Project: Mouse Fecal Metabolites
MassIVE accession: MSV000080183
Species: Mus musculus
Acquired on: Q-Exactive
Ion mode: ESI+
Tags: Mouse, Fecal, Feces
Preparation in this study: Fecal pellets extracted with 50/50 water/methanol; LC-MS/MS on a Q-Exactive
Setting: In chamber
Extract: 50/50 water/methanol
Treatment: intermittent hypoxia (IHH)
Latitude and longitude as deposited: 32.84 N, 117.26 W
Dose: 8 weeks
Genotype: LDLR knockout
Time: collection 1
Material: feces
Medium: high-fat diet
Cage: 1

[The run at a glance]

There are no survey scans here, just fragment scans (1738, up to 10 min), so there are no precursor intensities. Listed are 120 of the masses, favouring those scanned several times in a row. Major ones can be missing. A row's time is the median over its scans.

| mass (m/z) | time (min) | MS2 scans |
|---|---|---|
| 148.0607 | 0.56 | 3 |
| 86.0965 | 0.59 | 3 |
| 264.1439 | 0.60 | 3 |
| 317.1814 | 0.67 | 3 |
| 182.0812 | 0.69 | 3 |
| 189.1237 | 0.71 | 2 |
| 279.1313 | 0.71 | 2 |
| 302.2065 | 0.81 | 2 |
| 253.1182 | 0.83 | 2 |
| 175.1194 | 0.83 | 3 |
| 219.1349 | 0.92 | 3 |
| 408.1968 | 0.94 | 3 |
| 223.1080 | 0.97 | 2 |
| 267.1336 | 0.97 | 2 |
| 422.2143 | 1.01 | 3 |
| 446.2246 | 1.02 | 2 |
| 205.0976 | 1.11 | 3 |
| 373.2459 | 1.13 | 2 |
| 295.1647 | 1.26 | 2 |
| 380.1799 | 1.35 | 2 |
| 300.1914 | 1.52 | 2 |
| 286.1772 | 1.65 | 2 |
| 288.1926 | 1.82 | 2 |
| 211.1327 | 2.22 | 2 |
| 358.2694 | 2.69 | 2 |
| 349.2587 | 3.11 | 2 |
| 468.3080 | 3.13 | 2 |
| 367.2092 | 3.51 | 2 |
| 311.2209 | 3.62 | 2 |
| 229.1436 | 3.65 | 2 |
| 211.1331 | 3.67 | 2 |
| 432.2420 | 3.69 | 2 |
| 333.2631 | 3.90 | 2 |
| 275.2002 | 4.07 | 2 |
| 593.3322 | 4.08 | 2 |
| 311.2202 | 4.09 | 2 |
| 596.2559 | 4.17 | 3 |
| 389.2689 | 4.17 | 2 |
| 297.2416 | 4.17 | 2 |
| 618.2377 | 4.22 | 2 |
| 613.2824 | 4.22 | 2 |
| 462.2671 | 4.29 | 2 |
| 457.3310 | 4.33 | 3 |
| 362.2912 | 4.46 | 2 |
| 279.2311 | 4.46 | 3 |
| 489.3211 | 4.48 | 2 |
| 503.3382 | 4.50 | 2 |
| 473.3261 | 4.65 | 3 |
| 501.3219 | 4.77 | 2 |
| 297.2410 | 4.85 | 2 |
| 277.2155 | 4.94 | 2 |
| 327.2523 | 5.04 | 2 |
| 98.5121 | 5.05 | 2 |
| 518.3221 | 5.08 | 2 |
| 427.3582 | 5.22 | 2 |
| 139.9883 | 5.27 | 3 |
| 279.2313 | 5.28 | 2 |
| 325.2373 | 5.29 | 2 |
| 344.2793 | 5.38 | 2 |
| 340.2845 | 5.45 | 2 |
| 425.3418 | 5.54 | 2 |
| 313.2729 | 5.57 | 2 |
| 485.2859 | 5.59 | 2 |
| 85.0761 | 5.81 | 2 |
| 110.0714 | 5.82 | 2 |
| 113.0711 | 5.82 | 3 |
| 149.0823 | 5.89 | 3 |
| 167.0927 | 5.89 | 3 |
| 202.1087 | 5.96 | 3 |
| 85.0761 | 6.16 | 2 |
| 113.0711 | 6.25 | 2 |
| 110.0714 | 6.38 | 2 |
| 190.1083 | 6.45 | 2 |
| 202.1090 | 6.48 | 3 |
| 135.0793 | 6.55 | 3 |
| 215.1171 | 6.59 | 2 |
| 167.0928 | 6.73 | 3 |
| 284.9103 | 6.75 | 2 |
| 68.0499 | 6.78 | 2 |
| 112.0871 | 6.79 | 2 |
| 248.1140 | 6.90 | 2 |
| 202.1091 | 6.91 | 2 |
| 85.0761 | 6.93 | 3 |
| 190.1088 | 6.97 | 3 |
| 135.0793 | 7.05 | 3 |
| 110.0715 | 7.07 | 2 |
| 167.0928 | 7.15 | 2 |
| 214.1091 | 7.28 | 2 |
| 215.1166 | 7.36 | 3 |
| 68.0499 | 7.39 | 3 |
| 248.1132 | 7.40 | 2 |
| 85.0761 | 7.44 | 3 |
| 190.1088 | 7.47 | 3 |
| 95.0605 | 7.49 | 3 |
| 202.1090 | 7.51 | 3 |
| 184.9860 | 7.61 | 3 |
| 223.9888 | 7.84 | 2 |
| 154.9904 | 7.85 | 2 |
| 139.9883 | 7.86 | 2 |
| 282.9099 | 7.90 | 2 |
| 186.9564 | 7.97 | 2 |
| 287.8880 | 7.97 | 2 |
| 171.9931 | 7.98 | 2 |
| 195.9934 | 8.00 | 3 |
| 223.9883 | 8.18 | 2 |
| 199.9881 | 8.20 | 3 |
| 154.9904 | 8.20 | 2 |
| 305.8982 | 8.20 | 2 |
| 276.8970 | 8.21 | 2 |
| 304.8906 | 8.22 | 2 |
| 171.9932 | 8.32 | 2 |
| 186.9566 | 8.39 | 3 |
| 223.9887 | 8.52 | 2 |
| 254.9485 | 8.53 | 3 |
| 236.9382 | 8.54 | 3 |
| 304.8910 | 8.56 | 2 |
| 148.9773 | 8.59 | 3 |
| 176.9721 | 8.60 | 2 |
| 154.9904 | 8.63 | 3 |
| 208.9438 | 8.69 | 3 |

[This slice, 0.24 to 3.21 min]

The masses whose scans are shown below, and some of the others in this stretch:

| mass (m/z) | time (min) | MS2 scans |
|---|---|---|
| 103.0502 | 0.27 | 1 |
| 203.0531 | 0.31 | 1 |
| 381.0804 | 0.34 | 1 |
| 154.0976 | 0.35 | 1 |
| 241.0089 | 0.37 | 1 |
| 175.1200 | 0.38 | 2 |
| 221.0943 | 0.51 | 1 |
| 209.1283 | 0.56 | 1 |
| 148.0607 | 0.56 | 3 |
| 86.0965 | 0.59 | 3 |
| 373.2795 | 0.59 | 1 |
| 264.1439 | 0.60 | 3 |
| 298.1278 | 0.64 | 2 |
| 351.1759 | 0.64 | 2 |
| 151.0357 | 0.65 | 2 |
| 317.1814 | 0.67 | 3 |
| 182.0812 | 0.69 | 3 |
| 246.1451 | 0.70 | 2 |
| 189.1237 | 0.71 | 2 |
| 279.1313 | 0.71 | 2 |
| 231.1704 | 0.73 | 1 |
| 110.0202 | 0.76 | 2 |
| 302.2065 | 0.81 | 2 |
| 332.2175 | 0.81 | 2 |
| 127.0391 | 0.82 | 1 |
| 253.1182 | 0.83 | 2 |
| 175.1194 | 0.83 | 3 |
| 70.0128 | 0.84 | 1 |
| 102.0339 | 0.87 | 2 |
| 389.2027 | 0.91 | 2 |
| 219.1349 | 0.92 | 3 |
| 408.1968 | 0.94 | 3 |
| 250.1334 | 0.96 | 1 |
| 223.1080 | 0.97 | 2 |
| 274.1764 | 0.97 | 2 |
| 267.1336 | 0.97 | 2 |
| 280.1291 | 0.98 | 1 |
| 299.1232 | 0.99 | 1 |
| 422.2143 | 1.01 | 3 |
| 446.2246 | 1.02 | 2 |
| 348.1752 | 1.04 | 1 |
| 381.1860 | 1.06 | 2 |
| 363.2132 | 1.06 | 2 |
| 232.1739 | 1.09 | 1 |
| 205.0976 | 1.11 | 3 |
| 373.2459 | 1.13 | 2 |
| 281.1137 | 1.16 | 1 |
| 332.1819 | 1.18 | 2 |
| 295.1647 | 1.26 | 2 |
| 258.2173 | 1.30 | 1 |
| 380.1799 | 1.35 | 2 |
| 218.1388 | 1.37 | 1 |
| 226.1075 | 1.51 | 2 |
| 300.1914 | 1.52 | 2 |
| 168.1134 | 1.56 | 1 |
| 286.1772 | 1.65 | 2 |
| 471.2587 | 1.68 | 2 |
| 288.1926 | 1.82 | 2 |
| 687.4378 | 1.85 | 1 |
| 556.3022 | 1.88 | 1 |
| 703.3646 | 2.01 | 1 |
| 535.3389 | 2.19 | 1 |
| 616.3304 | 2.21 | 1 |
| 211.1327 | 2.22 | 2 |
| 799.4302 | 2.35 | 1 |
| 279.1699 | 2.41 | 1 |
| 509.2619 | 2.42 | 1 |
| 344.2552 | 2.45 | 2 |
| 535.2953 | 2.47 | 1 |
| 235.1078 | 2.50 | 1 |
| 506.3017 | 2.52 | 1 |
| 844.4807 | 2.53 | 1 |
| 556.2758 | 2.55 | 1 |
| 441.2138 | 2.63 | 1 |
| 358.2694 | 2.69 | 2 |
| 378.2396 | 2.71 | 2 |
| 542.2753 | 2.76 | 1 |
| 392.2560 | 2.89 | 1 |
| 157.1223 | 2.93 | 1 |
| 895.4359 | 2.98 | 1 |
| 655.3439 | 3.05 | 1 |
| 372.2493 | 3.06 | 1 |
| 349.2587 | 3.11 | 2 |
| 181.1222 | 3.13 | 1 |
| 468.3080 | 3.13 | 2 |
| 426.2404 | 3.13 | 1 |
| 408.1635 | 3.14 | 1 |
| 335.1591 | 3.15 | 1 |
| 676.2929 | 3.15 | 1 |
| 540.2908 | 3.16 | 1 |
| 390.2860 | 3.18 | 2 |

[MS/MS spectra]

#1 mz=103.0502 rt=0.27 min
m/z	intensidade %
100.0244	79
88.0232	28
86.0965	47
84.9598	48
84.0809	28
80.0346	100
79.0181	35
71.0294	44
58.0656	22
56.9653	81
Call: Ion formula probably C3H7N2O2+. This spectrum alone may not be enough to confirm it. Some main peaks are unassigned, so the spectrum may be mixed.

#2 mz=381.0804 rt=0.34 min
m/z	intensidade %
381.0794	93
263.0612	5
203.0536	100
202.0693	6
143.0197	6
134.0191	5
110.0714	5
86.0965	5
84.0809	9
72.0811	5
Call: Low-mass fragments fit 86.0965 C5H12N+, 84.0809 C5H10N+.

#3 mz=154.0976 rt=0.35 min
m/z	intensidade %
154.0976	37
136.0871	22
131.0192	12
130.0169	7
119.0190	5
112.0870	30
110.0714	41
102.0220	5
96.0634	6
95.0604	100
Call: Formula C7H11N3O, ion [M+H]+. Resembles N-Acetylhistamine (CC(=O)NCCc1c[nH]cn1) but not peak for peak; possibly an isomer. Belongs to Organic acids and derivatives / Carboxylic acids and derivatives.
Annotated peaks: m/z 95.0604 C5H7N2+ (loss of C2H5NO); m/z 112.0870 C5H10N3+ (loss of C2H2O); m/z 136.0871 C7H10N3+ (loss of H2O); m/z 154.0976 precursor

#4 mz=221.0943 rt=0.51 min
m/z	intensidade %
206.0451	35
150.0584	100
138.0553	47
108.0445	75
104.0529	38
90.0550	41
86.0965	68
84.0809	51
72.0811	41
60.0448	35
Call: Ion C8H17N2O3S+, likely [M+H]+ of C8H16N2O3S; structure open. (p = 0.97). Likely class: Carboxylic acids and derivatives.
Structure candidates for C8H16N2O3S [M+H]+, most likely first: Alanyl-methionine, CSCCC(NC(=O)C(C)N)C(=O)O, p=0.40; none of these, p=0.60
Annotated peaks: m/z 60.0448 C2H6NO+; m/z 72.0811 C4H10N+; m/z 84.0809 C5H10N+; m/z 86.0965 C5H12N+; m/z 90.0550 C3H8NO2+; m/z 104.0529 C4H10NS+; m/z 108.0445 C6H6NO+; m/z 138.0553 C7H8NO2+; m/z 150.0584 C5H12NO2S+ (loss of C3H5NO)

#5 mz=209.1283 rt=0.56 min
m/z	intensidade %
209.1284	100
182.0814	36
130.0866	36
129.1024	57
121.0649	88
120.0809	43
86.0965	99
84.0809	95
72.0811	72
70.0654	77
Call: Composition C11H17N2O2+; not identified further. (p = 0.91).
Annotated peaks: m/z 70.0654 C4H8N+; m/z 72.0811 C4H10N+; m/z 84.0809 C5H10N+; m/z 86.0965 C5H12N+; m/z 120.0809 C8H10N+ (loss of C3H7NO2); m/z 121.0649 C8H9O+ (loss of C3H8N2O); m/z 129.1024 C6H13N2O+ (loss of C5H4O); m/z 130.0866 C6H12NO2+ (loss of C5H5N); m/z 209.1284 precursor

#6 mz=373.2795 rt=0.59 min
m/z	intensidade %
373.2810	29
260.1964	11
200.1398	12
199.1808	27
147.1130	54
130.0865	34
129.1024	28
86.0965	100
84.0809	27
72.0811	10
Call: [M+H]+ of C18H36N4O4. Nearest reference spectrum isoleucylisoleucyllysine, CCC(C)C(NC(=O)C(N)C(C)CC)C(=O)NC(CCCCN)C(=O)O; the fit is partial, so an isomer is as likely. Compound class: Organic Polymers / Polypeptides.
Annotated peaks: m/z 72.0811 C4H10N+; m/z 84.0809 C5H10N+; m/z 86.0965 C5H12N+; m/z 129.1024 C6H13N2O+; m/z 130.0865 C6H12NO2+; m/z 147.1130 C6H15N2O2+; m/z 199.1808 C11H23N2O+; m/z 260.1964 C12H26N3O3+; m/z 373.2810 precursor

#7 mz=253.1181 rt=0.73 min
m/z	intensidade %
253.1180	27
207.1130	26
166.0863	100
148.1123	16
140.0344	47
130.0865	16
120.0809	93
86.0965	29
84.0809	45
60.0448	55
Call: Formula C12H16N2O4, ion [M+H]+. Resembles Ser-phe (NC(CO)C(=O)NC(Cc1ccccc1)C(=O)O) but not peak for peak; possibly an isomer. Class: Organic acids and derivatives / Carboxylic acids and derivatives.
Annotated peaks: m/z 60.0448 C2H6NO+; m/z 84.0809 C5H10N+; m/z 86.0965 C5H12N+; m/z 120.0809 C8H10N+; m/z 130.0865 C6H12NO2+; m/z 166.0863 C9H12NO2+ (loss of C3H5NO2); m/z 207.1130 C11H15N2O2+ (loss of CH2O2); m/z 253.1180 precursor

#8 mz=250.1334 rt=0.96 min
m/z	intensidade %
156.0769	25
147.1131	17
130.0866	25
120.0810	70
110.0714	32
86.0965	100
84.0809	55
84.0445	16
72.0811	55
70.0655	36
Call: Low-mass fragments fit 120.0810 C8H10N+, 86.0965 C5H12N+, 84.0809 C5H10N+, 84.0445 C4H6NO+, 72.0811 C4H10N+, 70.0655 C4H8N+. Often a marker: 120.0810 (phenylalanine immonium), 86.0965 (leucine or isoleucine immonium), 84.0809 (lysine or pipecolate immonium); isomers are possible.

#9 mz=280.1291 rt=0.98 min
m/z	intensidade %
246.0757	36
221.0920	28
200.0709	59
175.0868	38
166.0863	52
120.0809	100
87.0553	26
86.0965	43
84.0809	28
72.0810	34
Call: Ion C13H18N3O4+, likely [M+H]+ of C13H17N3O4; structure open. (p = 0.94). Likely class: Carboxylic acids and derivatives.
Structure candidates for C13H17N3O4 [M+H]+, most likely first: Gly-Gly-Phe, NCC(=O)NCC(=O)NC(Cc1ccccc1)C(=O)O, p=0.24; none of these, p=0.76
Annotated peaks: m/z 72.0810 C4H10N+; m/z 84.0809 C5H10N+; m/z 86.0965 C5H12N+; m/z 87.0553 C3H7N2O+; m/z 120.0809 C8H10N+; m/z 166.0863 C9H12NO2+; m/z 175.0868 C10H11N2O+; m/z 200.0709 C12H10NO2+; m/z 221.0920 C11H13N2O3+ (loss of C2H5NO)

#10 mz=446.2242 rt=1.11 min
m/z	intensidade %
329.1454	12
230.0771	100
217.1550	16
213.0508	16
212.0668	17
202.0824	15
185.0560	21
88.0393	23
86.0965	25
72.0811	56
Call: Ion C18H32N5O8+, likely [M+H]+ of C18H31N5O8; structure open. (p = 0.97). Likely class: Polypeptides.
Structure candidates for C18H31N5O8 [M+H]+, most likely first: CC(C)C(NC(=O)C(NC(=O)C(CC(N)=O)NC(=O)C(N)CC(=O)O)C(C)C)C(=O)O (in silico), p=0.18; none of these, p=0.82
Annotated peaks: m/z 72.0811 C4H10N+; m/z 86.0965 C5H12N+; m/z 88.0393 C3H6NO2+; m/z 185.0560 C7H9N2O4+; m/z 202.0824 C7H12N3O4+; m/z 212.0668 C8H10N3O4+; m/z 213.0508 C8H9N2O5+; m/z 217.1550 C10H21N2O3+; m/z 230.0771 C8H12N3O5+; m/z 329.1454 C13H21N4O6+

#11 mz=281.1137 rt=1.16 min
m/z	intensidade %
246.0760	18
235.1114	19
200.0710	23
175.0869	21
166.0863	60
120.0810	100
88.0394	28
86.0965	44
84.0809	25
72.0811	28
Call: Tentative: Asp-Phe (C13H16N2O5, [M+H]+), C(=O)(O)CC(N)C(O)=NC(Cc1ccccc1)C(=O)O, or a close isomer. Belongs to Organic acids and derivatives / Carboxylic acids and derivatives.
Annotated peaks: m/z 88.0394 C3H6NO2+; m/z 120.0810 C8H10N+; m/z 166.0863 C9H12NO2+; m/z 175.0869 C10H11N2O+; m/z 200.0710 C12H10NO2+; m/z 246.0760 C13H12NO4+ (loss of H2O + NH3)

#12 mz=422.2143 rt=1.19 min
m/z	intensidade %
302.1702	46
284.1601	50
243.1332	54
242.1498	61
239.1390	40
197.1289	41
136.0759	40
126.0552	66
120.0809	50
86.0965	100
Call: Composition C17H32N3O9+; not identified further. Another ion of the same compound would help confirm this. (p = 0.91).
Annotated peaks: m/z 86.0965 C5H12N+; m/z 120.0809 C8H10N+; m/z 126.0552 C6H8NO2+; m/z 136.0759 C8H10NO+; m/z 197.1289 C10H17N2O2+; m/z 239.1390 C12H19N2O3+; m/z 242.1498 C11H20N3O3+; m/z 243.1332 C11H19N2O4+; m/z 284.1601 C13H22N3O4+; m/z 302.1702 C13H24N3O5+

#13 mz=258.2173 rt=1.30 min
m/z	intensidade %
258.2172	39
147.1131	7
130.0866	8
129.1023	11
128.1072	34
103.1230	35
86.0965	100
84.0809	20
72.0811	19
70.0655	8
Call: Ion C13H28N3O2+, likely [M+H]+ of C13H27N3O2; structure open. (p = 0.96). Likely class: Carboxylic acids and derivatives.
Annotated peaks: m/z 70.0655 C4H8N+; m/z 72.0811 C4H10N+; m/z 84.0809 C5H10N+; m/z 86.0965 C5H12N+; m/z 103.1230 C5H15N2+; m/z 128.1072 C7H14NO+; m/z 129.1023 C6H13N2O+; m/z 130.0866 C6H12NO2+; m/z 147.1131 C6H15N2O2+; m/z 258.2172 precursor

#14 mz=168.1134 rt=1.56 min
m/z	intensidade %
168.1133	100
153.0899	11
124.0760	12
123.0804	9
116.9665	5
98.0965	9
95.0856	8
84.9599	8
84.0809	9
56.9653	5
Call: Ion C8H14N3O+, likely [M+H]+ of C8H13N3O; structure open. (p = 0.78).
Annotated peaks: m/z 84.0809 C5H10N+ (loss of C3H4N2O); m/z 95.0856 C7H11+ (loss of CH3N3O); m/z 98.0965 C6H12N+ (loss of C2H2N2O); m/z 124.0760 C7H10NO+ (loss of CH4N2); m/z 168.1133 precursor

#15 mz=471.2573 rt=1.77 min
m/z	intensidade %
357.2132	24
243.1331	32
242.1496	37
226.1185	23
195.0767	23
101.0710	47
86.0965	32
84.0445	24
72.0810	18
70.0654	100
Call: Ion C20H35N6O7+, likely [M+H]+ of C20H34N6O7; structure open. (p = 1.00).
Structure candidates for C20H34N6O7 [M+H]+, most likely first: CC(C)CC(NC(=O)C(CCC(N)=O)NC(=O)C1CCCN1C(=O)C(N)CC(N)=O)C(=O)O (in silico), p=0.09; CCC(C)C(NC(=O)C(CCC(N)=O)NC(=O)C1CCCN1C(=O)C(N)CC(N)=O)C(=O)O (in silico), p=0.04; none of these, p=0.87
Annotated peaks: m/z 70.0654 C4H8N+; m/z 72.0810 C4H10N+; m/z 84.0445 C4H6NO+; m/z 86.0965 C5H12N+; m/z 101.0710 C4H9N2O+; m/z 195.0767 C9H11N2O3+; m/z 226.1185 C10H16N3O3+; m/z 242.1496 C11H20N3O3+; m/z 243.1331 C11H19N2O4+; m/z 357.2132 C16H29N4O5+

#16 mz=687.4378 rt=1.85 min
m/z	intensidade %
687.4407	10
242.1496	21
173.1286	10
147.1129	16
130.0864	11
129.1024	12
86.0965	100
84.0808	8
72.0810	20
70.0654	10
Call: Ion C31H59N8O9+, likely [M+H]+ of C31H58N8O9; structure open. (p = 0.92). Likely class: Carboxylic acids and derivatives.
Structure candidates for C31H58N8O9 [M+H]+, most likely first: CCC(C)C(N)C(=O)NC(CCC(N)=O)C(=O)NC(C(=O)NC(C(=O)NC(C(=O)NC(CCCCN)C(=O)O)C(C)C)C(C)O)C(C)C (in silico), p=0.10; none of these, p=0.90
Annotated peaks: m/z 70.0654 C4H8N+; m/z 72.0810 C4H10N+; m/z 84.0808 C5H10N+; m/z 86.0965 C5H12N+; m/z 129.1024 C6H13N2O+; m/z 130.0864 C6H12NO2+; m/z 147.1129 C6H15N2O2+; m/z 173.1286 C8H17N2O2+; m/z 242.1496 C11H20N3O3+; m/z 687.4407 precursor

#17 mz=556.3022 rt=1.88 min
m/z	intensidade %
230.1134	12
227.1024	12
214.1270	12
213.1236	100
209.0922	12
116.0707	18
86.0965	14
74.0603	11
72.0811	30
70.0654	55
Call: Ion C25H42N5O9+, likely [M+H]+ of C25H41N5O9; structure open. (p = 0.96). Likely class: Polypeptides.
Structure candidates for C25H41N5O9 [M+H]+, most likely first: CC(=O)NC(C(=O)NC(C(=O)NC(C(=O)N1CCCC1C(=O)N1CCCC1C(=O)O)C(C)C)C(C)O)C(C)O (in silico), p=0.20; none of these, p=0.80
Annotated peaks: m/z 70.0654 C4H8N+; m/z 72.0811 C4H10N+; m/z 74.0603 C3H8NO+; m/z 86.0965 C5H12N+; m/z 116.0707 C5H10NO2+; m/z 209.0922 C10H13N2O3+; m/z 213.1236 C10H17N2O3+; m/z 227.1024 C10H15N2O4+; m/z 230.1134 C9H16N3O4+

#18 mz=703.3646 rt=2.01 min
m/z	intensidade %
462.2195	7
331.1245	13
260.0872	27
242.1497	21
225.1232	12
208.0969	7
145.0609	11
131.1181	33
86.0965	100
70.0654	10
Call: Ion C29H51N8O12+, likely [M+H]+ of C29H50N8O12; structure open. (p = 0.92).
Annotated peaks: m/z 70.0654 C4H8N+; m/z 86.0965 C5H12N+; m/z 131.1181 C6H15N2O+; m/z 145.0609 C5H9N2O3+; m/z 208.0969 C11H14NO3+; m/z 225.1232 C11H17N2O3+; m/z 242.1497 C11H20N3O3+

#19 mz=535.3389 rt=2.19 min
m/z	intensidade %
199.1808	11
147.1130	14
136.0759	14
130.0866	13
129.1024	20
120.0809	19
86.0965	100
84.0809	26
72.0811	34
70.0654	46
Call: Ion C24H47N4O9+, likely [M+H]+ of C24H46N4O9; structure open. (p = 0.82).
Annotated peaks: m/z 70.0654 C4H8N+; m/z 72.0811 C4H10N+; m/z 84.0809 C5H10N+; m/z 86.0965 C5H12N+; m/z 120.0809 C8H10N+; m/z 129.1024 C6H13N2O+; m/z 130.0866 C6H12NO2+; m/z 136.0759 C8H10NO+; m/z 147.1130 C6H15N2O2+; m/z 199.1808 C11H23N2O+

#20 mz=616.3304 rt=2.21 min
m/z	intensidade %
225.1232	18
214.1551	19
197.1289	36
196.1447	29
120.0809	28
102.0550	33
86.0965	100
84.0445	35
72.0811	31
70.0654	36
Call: Ion C26H46N7O10+, likely [M+H]+ of C26H45N7O10; structure open. (p = 0.97).
Annotated peaks: m/z 70.0654 C4H8N+; m/z 72.0811 C4H10N+; m/z 84.0445 C4H6NO+; m/z 86.0965 C5H12N+; m/z 102.0550 C4H8NO2+; m/z 120.0809 C8H10N+; m/z 196.1447 C10H18N3O+; m/z 197.1289 C10H17N2O2+; m/z 214.1551 C10H20N3O2+; m/z 225.1232 C11H17N2O3+

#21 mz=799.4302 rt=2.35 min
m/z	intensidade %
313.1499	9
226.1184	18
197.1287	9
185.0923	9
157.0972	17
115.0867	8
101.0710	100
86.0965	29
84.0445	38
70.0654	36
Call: Ion C34H59N10O12+, likely [M+H]+ of C34H58N10O12; structure open. (p = 0.92).
Annotated peaks: m/z 70.0654 C4H8N+; m/z 84.0445 C4H6NO+; m/z 86.0965 C5H12N+; m/z 101.0710 C4H9N2O+; m/z 115.0867 C5H11N2O+; m/z 157.0972 C7H13N2O2+; m/z 185.0923 C8H13N2O3+; m/z 197.1287 C10H17N2O2+; m/z 226.1184 C10H16N3O3+

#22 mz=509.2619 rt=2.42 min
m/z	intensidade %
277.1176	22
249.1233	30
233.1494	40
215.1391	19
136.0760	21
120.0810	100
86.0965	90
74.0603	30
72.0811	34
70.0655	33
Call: Ion C24H37N4O8+, likely [M+H]+ of C24H36N4O8; structure open. (p = 0.95).
Annotated peaks: m/z 70.0655 C4H8N+; m/z 72.0811 C4H10N+; m/z 74.0603 C3H8NO+; m/z 86.0965 C5H12N+; m/z 120.0810 C8H10N+; m/z 136.0760 C8H10NO+; m/z 215.1391 C10H19N2O3+; m/z 233.1494 C10H21N2O4+; m/z 249.1233 C13H17N2O3+; m/z 277.1176 C14H17N2O4+

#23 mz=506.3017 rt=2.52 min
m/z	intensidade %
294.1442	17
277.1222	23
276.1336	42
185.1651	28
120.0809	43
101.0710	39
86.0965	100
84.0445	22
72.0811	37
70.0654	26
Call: Ion C25H40N5O6+, likely [M+H]+ of C25H39N5O6; structure open. (p = 0.94). Likely class: Polypeptides.
Structure candidates for C25H39N5O6 [M+H]+, most likely first: CCC(C)C(N)C(=O)NC(C(=O)NC(CCC(N)=O)C(=O)NC(Cc1ccccc1)C(=O)O)C(C)C (in silico), p=0.15; none of these, p=0.85
Annotated peaks: m/z 70.0654 C4H8N+; m/z 72.0811 C4H10N+; m/z 84.0445 C4H6NO+; m/z 86.0965 C5H12N+; m/z 101.0710 C4H9N2O+; m/z 120.0809 C8H10N+; m/z 185.1651 C10H21N2O+; m/z 276.1336 C14H18N3O3+; m/z 277.1222 C19H17O2+; m/z 294.1442 C14H20N3O4+

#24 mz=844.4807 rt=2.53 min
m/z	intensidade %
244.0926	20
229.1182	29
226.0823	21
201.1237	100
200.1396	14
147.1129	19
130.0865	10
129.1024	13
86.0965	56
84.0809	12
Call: Ion C37H66N9O13+, likely [M+H]+ of C37H65N9O13; structure open. (p = 0.94).
Annotated peaks: m/z 84.0809 C5H10N+; m/z 86.0965 C5H12N+; m/z 129.1024 C6H13N2O+; m/z 130.0865 C6H12NO2+; m/z 147.1129 C6H15N2O2+; m/z 200.1396 C9H18N3O2+; m/z 201.1237 C9H17N2O3+

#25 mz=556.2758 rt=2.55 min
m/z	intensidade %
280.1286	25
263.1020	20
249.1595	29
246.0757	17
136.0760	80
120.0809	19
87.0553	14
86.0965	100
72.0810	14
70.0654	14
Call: Ion C28H38N5O7+, likely [M+H]+ of C28H37N5O7; structure open. (p = 0.98). Likely class: Polypeptides.
Structure candidates for C28H37N5O7 [M+H]+, most likely first: CCC(C)C(N)C(=O)NC(Cc1ccc(O)cc1)C(=O)NC(CC(N)=O)C(=O)NC(Cc1ccccc1)C(=O)O (in silico), p=0.12; none of these, p=0.88
Annotated peaks: m/z 70.0654 C4H8N+; m/z 72.0810 C4H10N+; m/z 86.0965 C5H12N+; m/z 87.0553 C3H7N2O+; m/z 120.0809 C8H10N+; m/z 136.0760 C8H10NO+; m/z 249.1595 C14H21N2O2+; m/z 263.1020 C13H15N2O4+; m/z 280.1286 C13H18N3O4+

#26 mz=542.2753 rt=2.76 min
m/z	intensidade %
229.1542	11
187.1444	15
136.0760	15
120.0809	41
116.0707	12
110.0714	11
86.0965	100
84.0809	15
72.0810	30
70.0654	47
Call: Low-mass fragments fit 120.0809 C8H10N+, 116.0707 C5H10NO2+, 86.0965 C5H12N+, 84.0809 C5H10N+, 72.0810 C4H10N+, 70.0654 C4H8N+. Often a marker: 120.0809 (phenylalanine immonium), 86.0965 (leucine or isoleucine immonium), 70.0654 (proline immonium); isomers are possible.

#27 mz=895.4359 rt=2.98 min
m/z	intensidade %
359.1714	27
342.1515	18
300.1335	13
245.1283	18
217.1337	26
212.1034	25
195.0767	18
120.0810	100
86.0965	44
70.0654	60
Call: Ion C42H59N10O12+, likely [M+H]+ of C42H58N10O12; structure open. (p = 0.80).
Annotated peaks: m/z 70.0654 C4H8N+; m/z 86.0965 C5H12N+; m/z 120.0810 C8H10N+; m/z 195.0767 C9H11N2O3+; m/z 212.1034 C9H14N3O3+; m/z 217.1337 C13H17N2O+

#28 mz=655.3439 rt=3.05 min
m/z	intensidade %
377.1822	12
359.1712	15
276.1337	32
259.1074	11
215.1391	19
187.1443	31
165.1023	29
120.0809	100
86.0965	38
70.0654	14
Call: Ion C33H47N6O8+, likely [M+H]+ of C33H46N6O8; structure open. (p = 0.94). Likely class: Carboxylic acids and derivatives.
Annotated peaks: m/z 70.0654 C4H8N+; m/z 86.0965 C5H12N+; m/z 120.0809 C8H10N+; m/z 165.1023 C9H13N2O+; m/z 187.1443 C9H19N2O2+; m/z 215.1391 C10H19N2O3+; m/z 259.1074 C14H15N2O3+; m/z 276.1337 C14H18N3O3+; m/z 377.1822 C18H25N4O5+

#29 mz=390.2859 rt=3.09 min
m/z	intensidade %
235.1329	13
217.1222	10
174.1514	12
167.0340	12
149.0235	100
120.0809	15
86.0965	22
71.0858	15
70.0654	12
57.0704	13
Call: Composition C20H40NO6+; not identified further. Another ion of the same compound would help confirm this. (p = 0.91).
Annotated peaks: m/z 57.0704 C4H9+; m/z 70.0654 C4H8N+; m/z 71.0858 C5H11+; m/z 86.0965 C5H12N+; m/z 120.0809 C8H10N+; m/z 149.0235 C8H5O3+; m/z 167.0340 C8H7O4+

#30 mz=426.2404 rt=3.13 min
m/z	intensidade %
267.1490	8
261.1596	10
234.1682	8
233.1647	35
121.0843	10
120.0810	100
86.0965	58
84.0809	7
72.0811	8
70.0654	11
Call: Ion C24H32N3O4+, likely [M+H]+ of C24H31N3O4; structure open. (p = 0.99). Likely class: Polypeptides.
Structure candidates for C24H31N3O4 [M+H]+, most likely first: Ile-Phe-Phe, CCC(C)C(N)C(=O)NC(Cc1ccccc1)C(=O)NC(Cc1ccccc1)C(=O)O, p=0.44; Leu-Phe-Phe, CC(C)CC(N)C(=O)NC(Cc1ccccc1)C(=O)NC(Cc1ccccc1)C(=O)O, p=0.09; none of these, p=0.47
Annotated peaks: m/z 70.0654 C4H8N+; m/z 72.0811 C4H10N+; m/z 84.0809 C5H10N+; m/z 86.0965 C5H12N+; m/z 120.0810 C8H10N+; m/z 233.1647 C14H21N2O+; m/z 261.1596 C15H21N2O2+; m/z 267.1490 C17H19N2O+

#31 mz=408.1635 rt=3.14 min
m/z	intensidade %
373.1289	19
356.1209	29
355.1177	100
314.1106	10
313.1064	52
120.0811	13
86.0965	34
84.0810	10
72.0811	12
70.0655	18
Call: Composition C20H26NO8+; not identified further. (p = 0.92).
Annotated peaks: m/z 313.1064 C18H17O5+; m/z 355.1177 C20H19O6+ (loss of 2 H2O + NH3); m/z 373.1289 C20H21O7+ (loss of H2O + NH3)

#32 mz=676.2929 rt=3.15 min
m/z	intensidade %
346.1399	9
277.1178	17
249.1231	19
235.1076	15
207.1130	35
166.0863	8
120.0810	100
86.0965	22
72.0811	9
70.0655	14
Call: Ion C35H42N5O9+, likely [M+H]+ of C35H41N5O9; structure open. (p = 0.99). Likely class: Carboxylic acids and derivatives.
Structure candidates for C35H41N5O9 [M+H]+, most likely first: NC(Cc1ccccc1)C(=O)NC(CCC(=O)O)C(=O)NC(CO)C(=O)NC(Cc1ccccc1)C(=O)NC(Cc1ccccc1)C(=O)O (in silico), p=0.19; NC(CO)C(=O)NC(Cc1ccccc1)C(=O)NC(CCC(=O)O)C(=O)NC(Cc1ccccc1)C(=O)NC(Cc1ccccc1)C(=O)O (in silico), p=0.03; none of these, p=0.78
Annotated peaks: m/z 70.0655 C4H8N+; m/z 72.0811 C4H10N+; m/z 86.0965 C5H12N+; m/z 120.0810 C8H10N+; m/z 166.0863 C9H12NO2+; m/z 207.1130 C11H15N2O2+; m/z 235.1076 C12H15N2O3+; m/z 249.1231 C13H17N2O3+; m/z 277.1178 C14H17N2O4+; m/z 346.1399 C17H20N3O5+

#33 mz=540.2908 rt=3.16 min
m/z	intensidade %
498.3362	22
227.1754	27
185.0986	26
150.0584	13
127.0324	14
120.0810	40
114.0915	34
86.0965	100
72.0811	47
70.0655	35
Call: Low-mass fragments fit 120.0810 C8H10N+, 86.0965 C5H12N+, 72.0811 C4H10N+, 70.0655 C4H8N+. Often a marker: 120.0810 (phenylalanine immonium), 86.0965 (leucine or isoleucine immonium), 70.0655 (proline immonium); isomers are possible.

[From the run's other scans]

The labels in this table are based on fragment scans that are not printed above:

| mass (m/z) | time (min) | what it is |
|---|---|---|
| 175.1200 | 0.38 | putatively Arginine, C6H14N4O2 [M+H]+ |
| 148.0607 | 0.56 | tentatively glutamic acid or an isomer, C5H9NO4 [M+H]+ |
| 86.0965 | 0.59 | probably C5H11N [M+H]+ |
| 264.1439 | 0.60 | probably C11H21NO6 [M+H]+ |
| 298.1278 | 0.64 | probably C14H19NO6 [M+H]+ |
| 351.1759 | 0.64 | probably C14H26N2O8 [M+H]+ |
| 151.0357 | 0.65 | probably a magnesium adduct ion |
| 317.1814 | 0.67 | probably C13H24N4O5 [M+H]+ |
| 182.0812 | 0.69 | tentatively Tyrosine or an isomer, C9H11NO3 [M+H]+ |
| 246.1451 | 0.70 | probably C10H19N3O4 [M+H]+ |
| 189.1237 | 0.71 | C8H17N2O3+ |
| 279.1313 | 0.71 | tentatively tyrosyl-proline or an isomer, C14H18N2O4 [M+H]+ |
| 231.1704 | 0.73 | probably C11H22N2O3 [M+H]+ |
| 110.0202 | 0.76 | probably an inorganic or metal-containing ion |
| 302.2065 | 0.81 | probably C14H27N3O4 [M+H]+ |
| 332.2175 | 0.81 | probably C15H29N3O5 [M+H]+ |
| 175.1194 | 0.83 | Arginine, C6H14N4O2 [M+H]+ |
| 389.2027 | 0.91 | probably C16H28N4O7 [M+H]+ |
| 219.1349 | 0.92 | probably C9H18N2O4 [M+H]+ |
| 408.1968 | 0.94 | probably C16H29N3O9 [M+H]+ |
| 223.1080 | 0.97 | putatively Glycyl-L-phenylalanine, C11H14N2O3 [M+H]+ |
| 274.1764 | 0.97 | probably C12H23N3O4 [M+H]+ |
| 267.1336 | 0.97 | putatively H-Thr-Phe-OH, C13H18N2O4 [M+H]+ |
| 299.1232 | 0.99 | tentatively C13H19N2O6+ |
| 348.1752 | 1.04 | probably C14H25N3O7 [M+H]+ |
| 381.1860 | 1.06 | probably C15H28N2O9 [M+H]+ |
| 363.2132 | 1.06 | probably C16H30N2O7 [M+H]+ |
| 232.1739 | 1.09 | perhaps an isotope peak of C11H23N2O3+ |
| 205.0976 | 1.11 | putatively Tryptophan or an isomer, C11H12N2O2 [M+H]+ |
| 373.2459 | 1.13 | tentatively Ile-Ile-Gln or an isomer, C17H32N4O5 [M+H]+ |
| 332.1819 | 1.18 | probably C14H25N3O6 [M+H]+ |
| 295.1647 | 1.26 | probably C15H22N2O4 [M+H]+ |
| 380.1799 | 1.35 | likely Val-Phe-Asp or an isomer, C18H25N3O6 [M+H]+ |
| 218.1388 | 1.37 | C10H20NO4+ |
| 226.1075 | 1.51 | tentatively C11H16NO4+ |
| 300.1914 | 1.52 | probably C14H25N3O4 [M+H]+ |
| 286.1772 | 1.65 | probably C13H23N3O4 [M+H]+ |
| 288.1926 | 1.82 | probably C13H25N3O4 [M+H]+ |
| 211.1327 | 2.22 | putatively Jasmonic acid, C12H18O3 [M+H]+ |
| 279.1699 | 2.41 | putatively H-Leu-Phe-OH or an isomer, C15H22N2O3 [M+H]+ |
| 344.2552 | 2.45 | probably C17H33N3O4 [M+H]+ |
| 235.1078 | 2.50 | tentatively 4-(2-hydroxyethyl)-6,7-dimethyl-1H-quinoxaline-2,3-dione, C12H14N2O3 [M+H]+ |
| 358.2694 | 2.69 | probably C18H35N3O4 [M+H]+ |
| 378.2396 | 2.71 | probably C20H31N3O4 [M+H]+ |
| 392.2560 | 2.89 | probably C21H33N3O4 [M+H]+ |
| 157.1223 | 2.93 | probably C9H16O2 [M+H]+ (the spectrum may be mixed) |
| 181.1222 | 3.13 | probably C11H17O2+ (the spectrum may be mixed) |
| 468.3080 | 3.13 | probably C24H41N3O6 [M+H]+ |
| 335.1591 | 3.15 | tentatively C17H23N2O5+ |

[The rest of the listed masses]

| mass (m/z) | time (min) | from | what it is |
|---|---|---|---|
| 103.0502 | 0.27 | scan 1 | tentatively C3H7N2O2+ (the spectrum may be mixed) |
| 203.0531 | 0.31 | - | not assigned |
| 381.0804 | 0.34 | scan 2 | not assigned |
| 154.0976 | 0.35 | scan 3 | tentatively N-Acetylhistamine or an isomer, C7H11N3O [M+H]+ |
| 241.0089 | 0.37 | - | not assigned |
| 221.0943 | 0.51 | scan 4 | probably C8H16N2O3S [M+H]+ |
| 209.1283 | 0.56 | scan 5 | C11H17N2O2+ |
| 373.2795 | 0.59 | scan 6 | tentatively isoleucylisoleucyllysine or an isomer, C18H36N4O4 [M+H]+ |
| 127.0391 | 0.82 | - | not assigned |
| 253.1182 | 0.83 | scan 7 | tentatively Ser-phe or an isomer, C12H16N2O4 [M+H]+ |
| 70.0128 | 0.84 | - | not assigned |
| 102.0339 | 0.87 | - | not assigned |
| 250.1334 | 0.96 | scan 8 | not assigned |
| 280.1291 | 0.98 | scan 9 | probably C13H17N3O4 [M+H]+ |
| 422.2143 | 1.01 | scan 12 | probably C17H32N3O9+ |
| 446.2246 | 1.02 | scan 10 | probably C18H31N5O8 [M+H]+ |
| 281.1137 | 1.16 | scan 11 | tentatively Asp-Phe or an isomer, C13H16N2O5 [M+H]+ |
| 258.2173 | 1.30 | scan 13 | probably C13H27N3O2 [M+H]+ |
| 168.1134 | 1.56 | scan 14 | probably C8H13N3O [M+H]+ |
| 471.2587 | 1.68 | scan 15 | probably C20H34N6O7 [M+H]+ |
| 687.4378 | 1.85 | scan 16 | probably C31H58N8O9 [M+H]+ |
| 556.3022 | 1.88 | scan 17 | probably C25H41N5O9 [M+H]+ |
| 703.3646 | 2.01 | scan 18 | probably C29H50N8O12 [M+H]+ |
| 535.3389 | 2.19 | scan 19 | probably C24H46N4O9 [M+H]+ |
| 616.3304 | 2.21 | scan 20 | probably C26H45N7O10 [M+H]+ |
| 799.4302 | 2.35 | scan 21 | probably C34H58N10O12 [M+H]+ |
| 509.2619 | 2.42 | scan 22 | probably C24H36N4O8 [M+H]+ |
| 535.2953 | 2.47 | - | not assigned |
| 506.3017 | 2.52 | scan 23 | probably C25H39N5O6 [M+H]+ |
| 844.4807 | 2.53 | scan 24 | probably C37H65N9O13 [M+H]+ |
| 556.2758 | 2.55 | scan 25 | probably C28H37N5O7 [M+H]+ |
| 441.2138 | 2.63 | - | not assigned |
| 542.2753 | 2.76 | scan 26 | not assigned |
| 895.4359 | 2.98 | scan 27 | probably C42H58N10O12 [M+H]+ |
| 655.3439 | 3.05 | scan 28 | probably C33H46N6O8 [M+H]+ |
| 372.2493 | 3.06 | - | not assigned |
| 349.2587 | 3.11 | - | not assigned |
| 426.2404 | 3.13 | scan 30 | probably C24H31N3O4 [M+H]+ |
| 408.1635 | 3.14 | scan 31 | C20H26NO8+ |
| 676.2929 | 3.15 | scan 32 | probably C35H41N5O9 [M+H]+ |
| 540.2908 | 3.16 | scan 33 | not assigned |
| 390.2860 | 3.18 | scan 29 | probably C20H40NO6+ |